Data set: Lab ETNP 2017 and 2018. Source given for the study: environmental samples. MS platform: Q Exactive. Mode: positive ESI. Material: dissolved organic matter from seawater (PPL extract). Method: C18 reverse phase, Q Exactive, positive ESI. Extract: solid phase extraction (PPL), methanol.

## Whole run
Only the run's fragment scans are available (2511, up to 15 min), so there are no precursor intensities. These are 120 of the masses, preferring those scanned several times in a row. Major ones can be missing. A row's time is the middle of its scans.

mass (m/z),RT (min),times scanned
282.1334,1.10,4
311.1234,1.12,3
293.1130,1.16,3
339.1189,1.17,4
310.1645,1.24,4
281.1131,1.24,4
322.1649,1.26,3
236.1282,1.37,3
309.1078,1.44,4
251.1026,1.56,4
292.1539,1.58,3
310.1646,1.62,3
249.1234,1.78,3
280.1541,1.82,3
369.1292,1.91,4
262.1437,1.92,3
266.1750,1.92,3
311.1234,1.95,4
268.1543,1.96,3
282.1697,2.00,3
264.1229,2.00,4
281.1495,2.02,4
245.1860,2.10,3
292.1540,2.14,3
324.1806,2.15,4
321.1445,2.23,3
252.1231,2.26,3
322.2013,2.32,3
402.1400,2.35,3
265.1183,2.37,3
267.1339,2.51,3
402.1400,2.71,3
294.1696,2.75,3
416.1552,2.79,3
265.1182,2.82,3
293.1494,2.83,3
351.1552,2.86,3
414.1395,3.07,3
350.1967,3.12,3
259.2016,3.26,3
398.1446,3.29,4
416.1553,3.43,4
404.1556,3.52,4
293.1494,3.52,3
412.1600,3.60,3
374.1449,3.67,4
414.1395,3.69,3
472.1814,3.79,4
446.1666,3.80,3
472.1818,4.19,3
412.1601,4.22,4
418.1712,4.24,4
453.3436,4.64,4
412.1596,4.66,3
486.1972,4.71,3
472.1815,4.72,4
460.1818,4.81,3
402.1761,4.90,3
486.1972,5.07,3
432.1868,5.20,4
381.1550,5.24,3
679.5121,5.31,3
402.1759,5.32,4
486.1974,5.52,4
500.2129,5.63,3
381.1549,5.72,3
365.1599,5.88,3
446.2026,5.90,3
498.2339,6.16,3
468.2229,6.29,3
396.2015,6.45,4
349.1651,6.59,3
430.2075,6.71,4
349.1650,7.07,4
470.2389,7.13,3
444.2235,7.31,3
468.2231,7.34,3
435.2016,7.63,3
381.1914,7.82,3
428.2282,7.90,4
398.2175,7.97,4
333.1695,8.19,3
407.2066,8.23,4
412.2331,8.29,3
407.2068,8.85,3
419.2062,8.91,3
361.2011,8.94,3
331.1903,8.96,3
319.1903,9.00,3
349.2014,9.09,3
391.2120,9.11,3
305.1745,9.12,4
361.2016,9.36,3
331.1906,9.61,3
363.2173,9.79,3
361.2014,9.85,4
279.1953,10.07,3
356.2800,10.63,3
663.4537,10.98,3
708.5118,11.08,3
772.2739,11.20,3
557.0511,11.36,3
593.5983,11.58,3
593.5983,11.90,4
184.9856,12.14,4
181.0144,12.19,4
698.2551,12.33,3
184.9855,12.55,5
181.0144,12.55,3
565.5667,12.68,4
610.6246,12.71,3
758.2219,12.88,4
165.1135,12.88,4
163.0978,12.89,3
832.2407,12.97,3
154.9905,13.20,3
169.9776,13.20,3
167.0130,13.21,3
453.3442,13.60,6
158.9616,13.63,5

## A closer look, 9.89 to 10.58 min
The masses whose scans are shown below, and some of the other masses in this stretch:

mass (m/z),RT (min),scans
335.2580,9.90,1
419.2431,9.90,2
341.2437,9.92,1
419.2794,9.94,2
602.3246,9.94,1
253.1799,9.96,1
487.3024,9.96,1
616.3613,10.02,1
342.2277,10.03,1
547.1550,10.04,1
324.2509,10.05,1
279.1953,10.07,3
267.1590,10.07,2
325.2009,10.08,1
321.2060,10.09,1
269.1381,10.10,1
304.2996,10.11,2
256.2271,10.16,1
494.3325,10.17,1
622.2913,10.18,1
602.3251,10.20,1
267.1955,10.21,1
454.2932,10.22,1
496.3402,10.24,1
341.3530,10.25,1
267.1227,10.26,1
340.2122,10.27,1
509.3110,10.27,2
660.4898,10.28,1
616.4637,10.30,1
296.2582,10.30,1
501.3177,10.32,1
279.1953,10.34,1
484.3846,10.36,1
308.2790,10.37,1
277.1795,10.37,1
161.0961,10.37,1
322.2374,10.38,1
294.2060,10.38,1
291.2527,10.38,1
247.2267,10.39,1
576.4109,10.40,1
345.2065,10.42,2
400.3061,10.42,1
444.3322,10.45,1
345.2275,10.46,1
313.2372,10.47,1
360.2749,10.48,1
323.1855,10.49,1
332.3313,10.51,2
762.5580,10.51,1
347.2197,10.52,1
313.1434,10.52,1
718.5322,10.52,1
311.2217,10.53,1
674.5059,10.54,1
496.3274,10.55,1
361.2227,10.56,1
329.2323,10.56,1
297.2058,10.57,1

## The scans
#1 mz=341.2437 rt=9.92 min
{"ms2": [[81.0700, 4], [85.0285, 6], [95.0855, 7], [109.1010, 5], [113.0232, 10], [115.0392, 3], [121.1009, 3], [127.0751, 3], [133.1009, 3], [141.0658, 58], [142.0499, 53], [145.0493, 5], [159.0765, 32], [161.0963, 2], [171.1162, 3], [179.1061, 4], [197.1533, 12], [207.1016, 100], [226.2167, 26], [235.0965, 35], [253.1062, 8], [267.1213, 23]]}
C18H33N2O4+; most likely C18H32N2O4 as [M+H]+. No structure assigned. Estimated probability 0.88.
Peak assignments: 85.0285 C4H5O2+; 95.0855 C7H11+; 109.1010 C8H13+; 113.0232 C5H5O3+; 141.0658 C6H9N2O2+; 142.0499 C6H8NO3+; 145.0493 C6H9O4+; 159.0765 C6H11N2O3+; 197.1533 C12H21O2+; 226.2167 C14H28NO+

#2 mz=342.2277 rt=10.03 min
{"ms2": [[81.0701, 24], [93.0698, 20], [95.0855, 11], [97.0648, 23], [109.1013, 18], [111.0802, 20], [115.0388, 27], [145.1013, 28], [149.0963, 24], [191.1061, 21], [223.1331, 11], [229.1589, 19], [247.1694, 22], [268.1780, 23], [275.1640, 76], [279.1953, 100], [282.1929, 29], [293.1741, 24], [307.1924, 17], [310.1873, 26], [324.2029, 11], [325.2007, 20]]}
Best ion formula, uncertain: C18H32NO5+. Estimated probability 0.82.
Peak assignments: 81.0701 C6H9+; 93.0698 C7H9+; 95.0855 C7H11+; 97.0648 C6H9O+; 109.1013 C8H13+; 111.0802 C7H11O+; 115.0388 C5H7O3+; 145.1013 C11H13+; 149.0963 C10H13O+; 223.1331 C13H19O3+; 229.1589 C16H21O+; 247.1694 C16H23O2+; 275.1640 C17H23O3+; 279.1953 C17H27O3+ (loss of CH5NO2); 293.1741 C17H25O4+; 325.2007 C18H29O5+ (loss of NH3)

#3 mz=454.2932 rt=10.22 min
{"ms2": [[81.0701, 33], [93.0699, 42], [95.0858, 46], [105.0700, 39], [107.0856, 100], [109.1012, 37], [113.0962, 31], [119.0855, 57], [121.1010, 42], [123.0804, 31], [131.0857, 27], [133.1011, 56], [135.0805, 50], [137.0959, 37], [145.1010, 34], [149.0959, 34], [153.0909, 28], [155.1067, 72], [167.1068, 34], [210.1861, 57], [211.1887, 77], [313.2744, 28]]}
A weak lead: LPE 16:0, C21H44NO7P, [M+H]+. A better scan would help confirm this. Estimated probability 0.70.
Peak assignments: 81.0701 C6H9+; 93.0699 C7H9+; 95.0858 C7H11+; 105.0700 C8H9+; 107.0856 C8H11+; 109.1012 C8H13+; 113.0962 C7H13O+; 119.0855 C9H11+; 121.1010 C9H13+; 123.0804 C8H11O+; 131.0857 C10H11+; 133.1011 C10H13+; 135.0805 C9H11O+; 137.0959 C9H13O+; 145.1010 C11H13+; 149.0959 C10H13O+; 153.0909 C9H13O2+; 155.1067 C9H15O2+; 167.1068 C10H15O2+; 210.1861 C13H24NO+; 313.2744 C19H37O3+

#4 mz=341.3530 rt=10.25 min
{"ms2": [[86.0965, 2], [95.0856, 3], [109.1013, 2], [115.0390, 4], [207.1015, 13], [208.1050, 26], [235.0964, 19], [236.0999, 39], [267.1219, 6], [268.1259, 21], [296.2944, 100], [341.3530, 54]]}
Tentatively N-[3-(dimethylamino)propyl]hexadecanamide, CCCCCCCCCCCCCCCC(=O)NCCCN(C)C or a related isomer (C21H44N2O, [M+H]+).

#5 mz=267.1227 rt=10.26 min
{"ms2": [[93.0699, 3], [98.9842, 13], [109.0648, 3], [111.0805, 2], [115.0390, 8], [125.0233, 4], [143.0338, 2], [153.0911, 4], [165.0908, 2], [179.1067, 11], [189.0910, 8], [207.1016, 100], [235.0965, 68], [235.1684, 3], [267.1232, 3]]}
C14H19O5+; most likely C14H18O5 as [M+H]+. No structure assigned. Estimated probability 0.87.
Peak assignments: 115.0390 C5H7O3+; 125.0233 C6H5O3+; 179.1067 C11H15O2+ (loss of C3H4O3); 189.0910 C12H13O2+ (loss of C2H6O3); 207.1016 C12H15O3+ (loss of C2H4O2); 235.0965 C13H15O4+ (loss of CH4O); 267.1232 C14H19O5+ precursor

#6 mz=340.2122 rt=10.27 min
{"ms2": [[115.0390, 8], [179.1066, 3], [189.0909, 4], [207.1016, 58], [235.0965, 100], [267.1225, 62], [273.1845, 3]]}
Best ion formula, uncertain: C18H30NO5+. Estimated probability 0.51.
Peak assignments: 115.0390 C5H7O3+; 207.1016 C12H15O3+; 267.1225 C14H19O5+ (loss of C4H11N)

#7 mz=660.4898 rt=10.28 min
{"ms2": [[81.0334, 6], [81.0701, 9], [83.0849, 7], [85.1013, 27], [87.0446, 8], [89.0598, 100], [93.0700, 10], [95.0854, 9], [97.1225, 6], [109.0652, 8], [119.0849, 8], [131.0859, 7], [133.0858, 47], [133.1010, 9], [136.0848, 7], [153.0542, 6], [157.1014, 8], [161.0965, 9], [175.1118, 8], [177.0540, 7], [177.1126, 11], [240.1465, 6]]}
Tentatively CCCCCCCCCCOCCOCCOCCOCCOCCOCCOCCOCCOCCOCCOCCO or a related isomer (C32H66O12, [M+NH4]+). Estimated probability 0.51. Class: Organooxygen compounds.
Candidates for C32H66O12 [M+NH4]+, with the chance of each: CCCCCCCCCCOCCOCCOCCOCCOCCOCCOCCOCCOCCOCCOCCO, p=0.37; not listed, p=0.63
Peak assignments: 81.0334 C5H5O+; 81.0701 C6H9+; 83.0849 C6H11+; 85.1013 C6H13+; 87.0446 C4H7O2+; 89.0598 C4H9O2+; 93.0700 C7H9+; 95.0854 C7H11+; 109.0652 C7H9O+; 119.0849 C9H11+; 131.0859 C10H11+; 133.0858 C6H13O3+; 133.1010 C10H13+; 153.0542 C8H9O3+; 157.1014 C12H13+; 161.0965 C11H13O+; 175.1118 C12H15O+; 177.0540 C10H9O3+; 177.1126 C8H17O4+

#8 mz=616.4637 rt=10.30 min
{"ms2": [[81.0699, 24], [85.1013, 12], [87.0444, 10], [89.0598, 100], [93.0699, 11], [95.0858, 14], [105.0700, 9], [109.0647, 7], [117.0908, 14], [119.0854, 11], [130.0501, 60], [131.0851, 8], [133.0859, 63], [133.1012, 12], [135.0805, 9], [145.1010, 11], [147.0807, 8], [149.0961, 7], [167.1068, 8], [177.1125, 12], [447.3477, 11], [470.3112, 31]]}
Best ion formula, uncertain: C30H66NO11+. Estimated probability 0.74.
Peak assignments: 81.0699 C6H9+; 85.1013 C6H13+; 87.0444 C4H7O2+; 89.0598 C4H9O2+; 93.0699 C7H9+; 95.0858 C7H11+; 105.0700 C8H9+; 109.0647 C7H9O+; 117.0908 C6H13O2+; 119.0854 C9H11+; 131.0851 C10H11+; 133.0859 C6H13O3+; 133.1012 C10H13+; 135.0805 C9H11O+; 145.1010 C11H13+; 147.0807 C10H11O+; 149.0961 C10H13O+; 167.1068 C10H15O2+; 177.1125 C8H17O4+

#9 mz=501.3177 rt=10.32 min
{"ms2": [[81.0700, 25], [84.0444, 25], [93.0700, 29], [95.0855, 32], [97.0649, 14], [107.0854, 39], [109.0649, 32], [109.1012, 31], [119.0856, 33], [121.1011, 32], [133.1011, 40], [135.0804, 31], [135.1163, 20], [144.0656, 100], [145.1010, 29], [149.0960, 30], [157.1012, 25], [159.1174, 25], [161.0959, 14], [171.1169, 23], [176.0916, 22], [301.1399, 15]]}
C25H45N2O8+; most likely C25H44N2O8 as [M+H]+. No structure assigned. Estimated probability 0.92. Class: Carboxylic acids and derivatives. A better scan would help confirm this.
Candidates for C25H44N2O8 [M+H]+, with the chance of each: CCCCCCCCCCCC(=O)NC(CCC(=O)NC(CCC(=O)OC)C(=O)OC)C(=O)OC (in silico), p=0.15; not listed, p=0.85
Peak assignments: 81.0700 C6H9+; 84.0444 C4H6NO+; 93.0700 C7H9+; 95.0855 C7H11+; 97.0649 C6H9O+; 107.0854 C8H11+; 109.0649 C7H9O+; 109.1012 C8H13+; 119.0856 C9H11+; 121.1011 C9H13+; 133.1011 C10H13+; 135.0804 C9H11O+; 135.1163 C10H15+; 144.0656 C6H10NO3+; 145.1010 C11H13+; 149.0960 C10H13O+; 157.1012 C12H13+; 159.1174 C12H15+; 161.0959 C11H13O+; 171.1169 C13H15+; 176.0916 C7H14NO4+; 301.1399 C13H21N2O6+

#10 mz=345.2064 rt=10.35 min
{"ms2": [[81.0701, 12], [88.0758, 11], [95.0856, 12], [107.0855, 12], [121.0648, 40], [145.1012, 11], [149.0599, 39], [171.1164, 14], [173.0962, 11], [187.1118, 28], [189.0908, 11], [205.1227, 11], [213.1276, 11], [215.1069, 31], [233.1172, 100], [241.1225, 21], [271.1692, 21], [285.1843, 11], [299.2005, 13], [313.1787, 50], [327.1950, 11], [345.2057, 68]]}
Ion formula C21H29O4+; adduct and structure open. A better scan would help confirm this. Estimated probability 0.98.
Peak assignments: 81.0701 C6H9+; 95.0856 C7H11+; 107.0855 C8H11+; 121.0648 C8H9O+; 145.1012 C11H13+; 149.0599 C9H9O2+; 171.1164 C13H15+; 173.0962 C12H13O+; 187.1118 C13H15O+; 189.0908 C12H13O2+; 205.1227 C13H17O2+; 213.1276 C15H17O+; 215.1069 C14H15O2+; 233.1172 C14H17O3+; 241.1225 C16H17O2+; 271.1692 C18H23O2+ (loss of C3H6O2); 285.1843 C19H25O2+ (loss of C2H4O2); 299.2005 C20H27O2+ (loss of CH2O2); 313.1787 C20H25O3+ (loss of CH4O); 327.1950 C21H27O3+ (loss of H2O); 345.2057 C21H29O4+ precursor

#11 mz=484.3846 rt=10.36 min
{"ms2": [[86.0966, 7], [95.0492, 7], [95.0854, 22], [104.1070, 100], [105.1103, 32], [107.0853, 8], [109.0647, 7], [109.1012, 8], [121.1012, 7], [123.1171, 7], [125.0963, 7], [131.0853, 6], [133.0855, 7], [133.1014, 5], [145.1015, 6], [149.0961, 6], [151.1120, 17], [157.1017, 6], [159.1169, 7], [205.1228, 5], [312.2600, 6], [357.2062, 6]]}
Ion formula C24H54NO8+; adduct and structure open. Estimated probability 0.96. Class: Organooxygen compounds. A better scan would help confirm this.
Peak assignments: 95.0492 C6H7O+; 95.0854 C7H11+; 107.0853 C8H11+; 109.0647 C7H9O+; 109.1012 C8H13+; 121.1012 C9H13+; 123.1171 C9H15+; 125.0963 C8H13O+; 131.0853 C10H11+; 133.0855 C6H13O3+; 133.1014 C10H13+; 145.1015 C11H13+; 149.0961 C10H13O+; 151.1120 C10H15O+; 157.1017 C12H13+; 159.1169 C12H15+; 205.1228 C13H17O2+

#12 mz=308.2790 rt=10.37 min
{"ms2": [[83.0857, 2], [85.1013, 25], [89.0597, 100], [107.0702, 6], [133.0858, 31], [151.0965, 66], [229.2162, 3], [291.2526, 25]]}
Tentatively 2-[2-(2-decoxyethoxy)ethoxy]ethanol, CCCCCCCCCCOCCOCCOCCO or a related isomer (C16H34O4, [M+NH4]+). Estimated probability 0.56. Class: Organooxygen compounds.
Peak assignments: 85.1013 C6H13+; 107.0702 C4H11O3+; 151.0965 C6H15O4+; 291.2526 C16H35O4+ (loss of NH3)

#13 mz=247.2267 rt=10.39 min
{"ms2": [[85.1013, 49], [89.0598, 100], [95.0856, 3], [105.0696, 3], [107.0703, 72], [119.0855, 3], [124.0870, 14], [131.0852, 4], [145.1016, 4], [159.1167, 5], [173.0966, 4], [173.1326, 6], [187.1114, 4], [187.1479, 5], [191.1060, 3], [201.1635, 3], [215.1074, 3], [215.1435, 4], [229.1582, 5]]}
Tentatively 2-(2-decoxyethoxy)ethanol, CCCCCCCCCCOCCOCCO or a related isomer (C14H30O3, [M+H]+). Estimated probability 0.59. Class: Organooxygen compounds.
Peak assignments: 85.1013 C6H13+; 107.0703 C4H11O3+

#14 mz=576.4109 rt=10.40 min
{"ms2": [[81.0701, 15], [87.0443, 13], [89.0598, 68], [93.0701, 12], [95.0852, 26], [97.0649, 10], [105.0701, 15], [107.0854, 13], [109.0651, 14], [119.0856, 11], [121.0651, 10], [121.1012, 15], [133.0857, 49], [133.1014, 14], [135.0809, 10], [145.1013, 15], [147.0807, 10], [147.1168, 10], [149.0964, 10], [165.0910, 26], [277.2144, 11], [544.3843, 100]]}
Best ion formula, uncertain: C30H58NO9+. Estimated probability 0.50.
Peak assignments: 81.0701 C6H9+; 87.0443 C4H7O2+; 89.0598 C4H9O2+; 93.0701 C7H9+; 95.0852 C7H11+; 97.0649 C6H9O+; 105.0701 C8H9+; 107.0854 C8H11+; 109.0651 C7H9O+; 119.0856 C9H11+; 121.0651 C8H9O+; 121.1012 C9H13+; 133.0857 C6H13O3+; 133.1014 C10H13+; 135.0809 C9H11O+; 145.1013 C11H13+; 147.0807 C10H11O+; 147.1168 C11H15+; 149.0964 C10H13O+; 165.0910 C10H13O2+; 544.3843 C29H54NO8+ (loss of CH4O)

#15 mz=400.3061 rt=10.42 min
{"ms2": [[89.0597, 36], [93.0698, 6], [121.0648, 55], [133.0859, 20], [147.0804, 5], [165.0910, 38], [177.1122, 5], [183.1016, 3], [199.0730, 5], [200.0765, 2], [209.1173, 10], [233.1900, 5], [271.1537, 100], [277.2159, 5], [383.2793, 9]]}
Likely Triton X-45(n=4), CC(C)(C)CC(C)(C)c1ccc(OCCOCCOCCOCCO)cc1 (C22H38O5, [M+NH4]+). Estimated probability 0.79. Class: Benzene and substituted derivatives.
Candidates for C22H38O5 [M+NH4]+, with the chance of each: Triton X-45(n=4), CC(C)(C)CC(C)(C)c1ccc(OCCOCCOCCOCCO)cc1, p=0.79; not listed, p=0.21
Peak assignments: 93.0698 C7H9+; 121.0648 C8H9O+; 147.0804 C10H11O+; 165.0910 C10H13O2+; 209.1173 C12H17O3+; 271.1537 C14H23O5+ (*c1ccc(OCCOCCOCCOCCO)cc1); 383.2793 C22H39O5+ (loss of NH3)

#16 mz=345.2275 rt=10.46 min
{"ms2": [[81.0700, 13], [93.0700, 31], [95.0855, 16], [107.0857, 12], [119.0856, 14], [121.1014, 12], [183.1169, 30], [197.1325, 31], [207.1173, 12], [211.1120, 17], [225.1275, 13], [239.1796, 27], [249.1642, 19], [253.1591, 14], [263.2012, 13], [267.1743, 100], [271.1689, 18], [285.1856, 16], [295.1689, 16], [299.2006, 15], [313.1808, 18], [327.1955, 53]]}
Ion formula C18H33O6+; adduct and structure open. A better scan would help confirm this.

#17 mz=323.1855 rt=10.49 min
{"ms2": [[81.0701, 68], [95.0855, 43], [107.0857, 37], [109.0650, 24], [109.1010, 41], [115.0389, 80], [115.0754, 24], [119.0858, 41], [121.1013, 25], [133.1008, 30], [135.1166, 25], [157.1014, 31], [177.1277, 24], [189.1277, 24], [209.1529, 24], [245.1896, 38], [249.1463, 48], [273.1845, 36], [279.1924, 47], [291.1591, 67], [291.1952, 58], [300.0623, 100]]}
Best ion formula, uncertain: C18H27O5+. Estimated probability 0.52.
Peak assignments: 81.0701 C6H9+; 95.0855 C7H11+; 107.0857 C8H11+; 109.0650 C7H9O+; 109.1010 C8H13+; 115.0389 C5H7O3+; 115.0754 C6H11O2+; 119.0858 C9H11+; 121.1013 C9H13+; 133.1008 C10H13+; 135.1166 C10H15+; 157.1014 C12H13+; 177.1277 C12H17O+; 189.1277 C13H17O+; 209.1529 C13H21O2+; 245.1896 C17H25O+ (loss of CH2O4); 291.1591 C17H23O4+ (loss of CH4O)

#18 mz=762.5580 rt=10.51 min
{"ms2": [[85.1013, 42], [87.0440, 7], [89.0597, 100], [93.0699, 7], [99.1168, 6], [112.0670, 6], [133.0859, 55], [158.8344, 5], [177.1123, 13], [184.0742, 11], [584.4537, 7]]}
Best ion formula, uncertain: C37H80NO14+. Estimated probability 0.60. Class: Organooxygen compounds.
Candidates for C37H76O14 [M+NH4]+, with the chance of each: CCCCCCCCCCOCC(C)OCCOCCOCCOCCOCCOCCOCCOCCOCCOCCOCCOCCO (in silico), p=0.12; CCCCCCCCCCCOCCOCCOCCOCCOCCOCCOCCOCCOCCOCCOCCOCCOCCO, p=0.03; not listed, p=0.85
Peak assignments: 85.1013 C6H13+; 87.0440 C4H7O2+; 89.0597 C4H9O2+; 93.0699 C7H9+; 99.1168 C7H15+; 133.0859 C6H13O3+; 177.1123 C8H17O4+

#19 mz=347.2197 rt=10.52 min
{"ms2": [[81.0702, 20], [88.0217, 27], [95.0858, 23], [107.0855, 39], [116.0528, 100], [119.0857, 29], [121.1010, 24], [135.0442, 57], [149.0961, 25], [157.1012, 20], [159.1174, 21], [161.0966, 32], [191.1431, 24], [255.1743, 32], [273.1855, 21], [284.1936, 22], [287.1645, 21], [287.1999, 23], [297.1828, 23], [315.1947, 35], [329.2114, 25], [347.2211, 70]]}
Best ion formula, uncertain: C21H31O4+. Estimated probability 0.76.
Peak assignments: 81.0702 C6H9+; 95.0858 C7H11+; 107.0855 C8H11+; 119.0857 C9H11+; 121.1010 C9H13+; 135.0442 C8H7O2+; 149.0961 C10H13O+; 157.1012 C12H13+; 159.1174 C12H15+; 161.0966 C11H13O+; 191.1431 C13H19O+; 255.1743 C18H23O+ (loss of C3H8O3); 273.1855 C18H25O2+ (loss of C3H6O2); 287.1645 C18H23O3+ (loss of C3H8O); 287.1999 C19H27O2+ (loss of C2H4O2); 315.1947 C20H27O3+ (loss of CH4O); 329.2114 C21H29O3+ (loss of H2O); 347.2211 C21H31O4+ precursor

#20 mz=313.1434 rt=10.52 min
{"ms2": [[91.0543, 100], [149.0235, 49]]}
Likely Benzyl butyl phthalate, CCCCOC(=O)c1ccccc1C(=O)OCc1ccccc1 or a close isomer (C19H20O4, [M+H]+). Estimated probability 0.86. Class: Benzene and substituted derivatives.
Peak assignments: 91.0543 C7H7+; 149.0235 C8H5O3+

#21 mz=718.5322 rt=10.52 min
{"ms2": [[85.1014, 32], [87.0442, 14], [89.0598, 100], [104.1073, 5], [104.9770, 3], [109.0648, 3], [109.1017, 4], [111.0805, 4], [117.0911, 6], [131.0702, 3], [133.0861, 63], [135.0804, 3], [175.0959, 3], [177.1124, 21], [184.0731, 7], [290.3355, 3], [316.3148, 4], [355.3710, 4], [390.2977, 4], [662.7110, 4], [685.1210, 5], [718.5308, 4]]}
Tentatively CCCCCCCCCCCOCCOCCOCCOCCOCCOCCOCCOCCOCCOCCOCCOCCO or a related isomer (C35H72O13, [M+NH4]+). Estimated probability 0.65. Class: Organooxygen compounds.
Peak assignments: 85.1014 C6H13+; 87.0442 C4H7O2+; 89.0598 C4H9O2+; 109.1017 C8H13+; 117.0911 C6H13O2+; 133.0861 C6H13O3+; 177.1124 C8H17O4+; 718.5308 C35H76NO13+ precursor

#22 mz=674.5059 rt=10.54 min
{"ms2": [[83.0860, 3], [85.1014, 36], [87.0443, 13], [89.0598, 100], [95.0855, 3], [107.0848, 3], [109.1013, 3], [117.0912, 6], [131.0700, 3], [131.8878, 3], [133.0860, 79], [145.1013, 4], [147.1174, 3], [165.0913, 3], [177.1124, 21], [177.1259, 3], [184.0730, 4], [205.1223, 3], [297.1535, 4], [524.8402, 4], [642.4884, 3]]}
Tentatively CCCCCCCCCCCOCCOCCOCCOCCOCCOCCOCCOCCOCCOCCOCCO or a related isomer (C33H68O12, [M+NH4]+). Estimated probability 0.59. Class: Organooxygen compounds.
Peak assignments: 85.1014 C6H13+; 87.0443 C4H7O2+; 89.0598 C4H9O2+; 117.0912 C6H13O2+; 133.0860 C6H13O3+; 177.1124 C8H17O4+

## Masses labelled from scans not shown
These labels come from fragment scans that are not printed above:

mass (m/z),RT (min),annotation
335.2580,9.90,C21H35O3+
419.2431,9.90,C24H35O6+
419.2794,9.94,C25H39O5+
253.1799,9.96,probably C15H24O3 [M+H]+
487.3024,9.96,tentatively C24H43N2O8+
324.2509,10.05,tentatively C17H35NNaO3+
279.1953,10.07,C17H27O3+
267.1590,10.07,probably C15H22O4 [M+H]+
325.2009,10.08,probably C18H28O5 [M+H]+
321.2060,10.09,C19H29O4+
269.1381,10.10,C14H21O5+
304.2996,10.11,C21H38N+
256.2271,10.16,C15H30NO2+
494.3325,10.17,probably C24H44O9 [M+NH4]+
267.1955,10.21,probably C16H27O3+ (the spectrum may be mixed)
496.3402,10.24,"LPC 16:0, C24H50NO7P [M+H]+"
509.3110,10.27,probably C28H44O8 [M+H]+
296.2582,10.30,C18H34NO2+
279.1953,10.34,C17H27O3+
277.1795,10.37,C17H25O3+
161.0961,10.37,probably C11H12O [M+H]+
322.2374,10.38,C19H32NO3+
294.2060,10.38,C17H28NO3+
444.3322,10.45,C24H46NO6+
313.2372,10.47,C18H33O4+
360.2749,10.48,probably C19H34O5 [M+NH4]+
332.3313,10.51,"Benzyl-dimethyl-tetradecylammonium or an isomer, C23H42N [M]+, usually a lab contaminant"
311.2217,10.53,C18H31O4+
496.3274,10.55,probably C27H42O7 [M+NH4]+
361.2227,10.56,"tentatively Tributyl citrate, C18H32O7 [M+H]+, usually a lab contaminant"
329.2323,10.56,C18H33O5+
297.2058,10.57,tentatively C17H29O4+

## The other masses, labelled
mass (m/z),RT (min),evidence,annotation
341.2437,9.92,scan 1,probably C18H32N2O4 [M+H]+
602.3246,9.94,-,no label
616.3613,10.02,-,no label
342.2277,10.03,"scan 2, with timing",probably [M+NH4]+ of the molecule that gives 325.2009 (C18H28O5)
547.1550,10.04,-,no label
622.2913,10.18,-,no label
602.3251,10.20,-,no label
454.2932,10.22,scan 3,"tentatively LPE 16:0, C21H44NO7P [M+H]+"
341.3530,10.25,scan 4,"tentatively N-[3-(dimethylamino)propyl]hexadecanamide or an isomer, C21H44N2O [M+H]+, usually a lab contaminant"
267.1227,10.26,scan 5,probably C14H18O5 [M+H]+
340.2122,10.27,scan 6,tentatively C18H30NO5+
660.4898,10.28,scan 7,"tentatively CCCCCCCCCCOCCOCCOCCOCCOCCOCCOCCOCCOCCOCCOCCO or an isomer, C32H66O12 [M+NH4]+, usually a lab contaminant"
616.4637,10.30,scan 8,tentatively C30H66NO11+
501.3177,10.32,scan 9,probably C25H44N2O8 [M+H]+
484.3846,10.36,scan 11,probably C24H54NO8+
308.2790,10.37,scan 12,"tentatively 2-[2-(2-decoxyethoxy)ethoxy]ethanol or an isomer, C16H34O4 [M+NH4]+, usually a lab contaminant"
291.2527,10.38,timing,"probably [M+H]+ of the molecule that gives 308.2790 (tentatively 2-[2-(2-decoxyethoxy)ethoxy]ethanol or an isomer), usually a lab contaminant"
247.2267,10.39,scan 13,"tentatively 2-(2-decoxyethoxy)ethanol or an isomer, C14H30O3 [M+H]+, usually a lab contaminant"
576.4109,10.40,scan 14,tentatively C30H58NO9+
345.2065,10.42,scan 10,probably C21H29O4+
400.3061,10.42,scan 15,"likely Triton X-45(n=4), C22H38O5 [M+NH4]+, usually a lab contaminant"
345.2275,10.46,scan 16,probably C18H33O6+
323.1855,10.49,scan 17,tentatively C18H27O5+
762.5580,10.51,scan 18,tentatively C37H80NO14+
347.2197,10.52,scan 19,tentatively C21H31O4+
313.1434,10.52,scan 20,"likely Benzyl butyl phthalate or an isomer, C19H20O4 [M+H]+, usually a lab contaminant"
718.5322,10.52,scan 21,"tentatively CCCCCCCCCCCOCCOCCOCCOCCOCCOCCOCCOCCOCCOCCOCCOCCO or an isomer, C35H72O13 [M+NH4]+, usually a lab contaminant"
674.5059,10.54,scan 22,"tentatively CCCCCCCCCCCOCCOCCOCCOCCOCCOCCOCCOCCOCCOCCOCCO or an isomer, C33H68O12 [M+NH4]+, usually a lab contaminant"

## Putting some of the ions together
- At 10.08 min, 2 masses probably come from one molecule, C18H28O5: 325.2009 [M+H]+ and 342.2277 [M+NH4]+.
- At 10.37 min, 2 masses probably come from one molecule, tentatively 2-[2-(2-decoxyethoxy)ethoxy]ethanol or an isomer (C16H34O4), usually a lab contaminant: 308.2790 [M+NH4]+ and 291.2527 [M+H]+.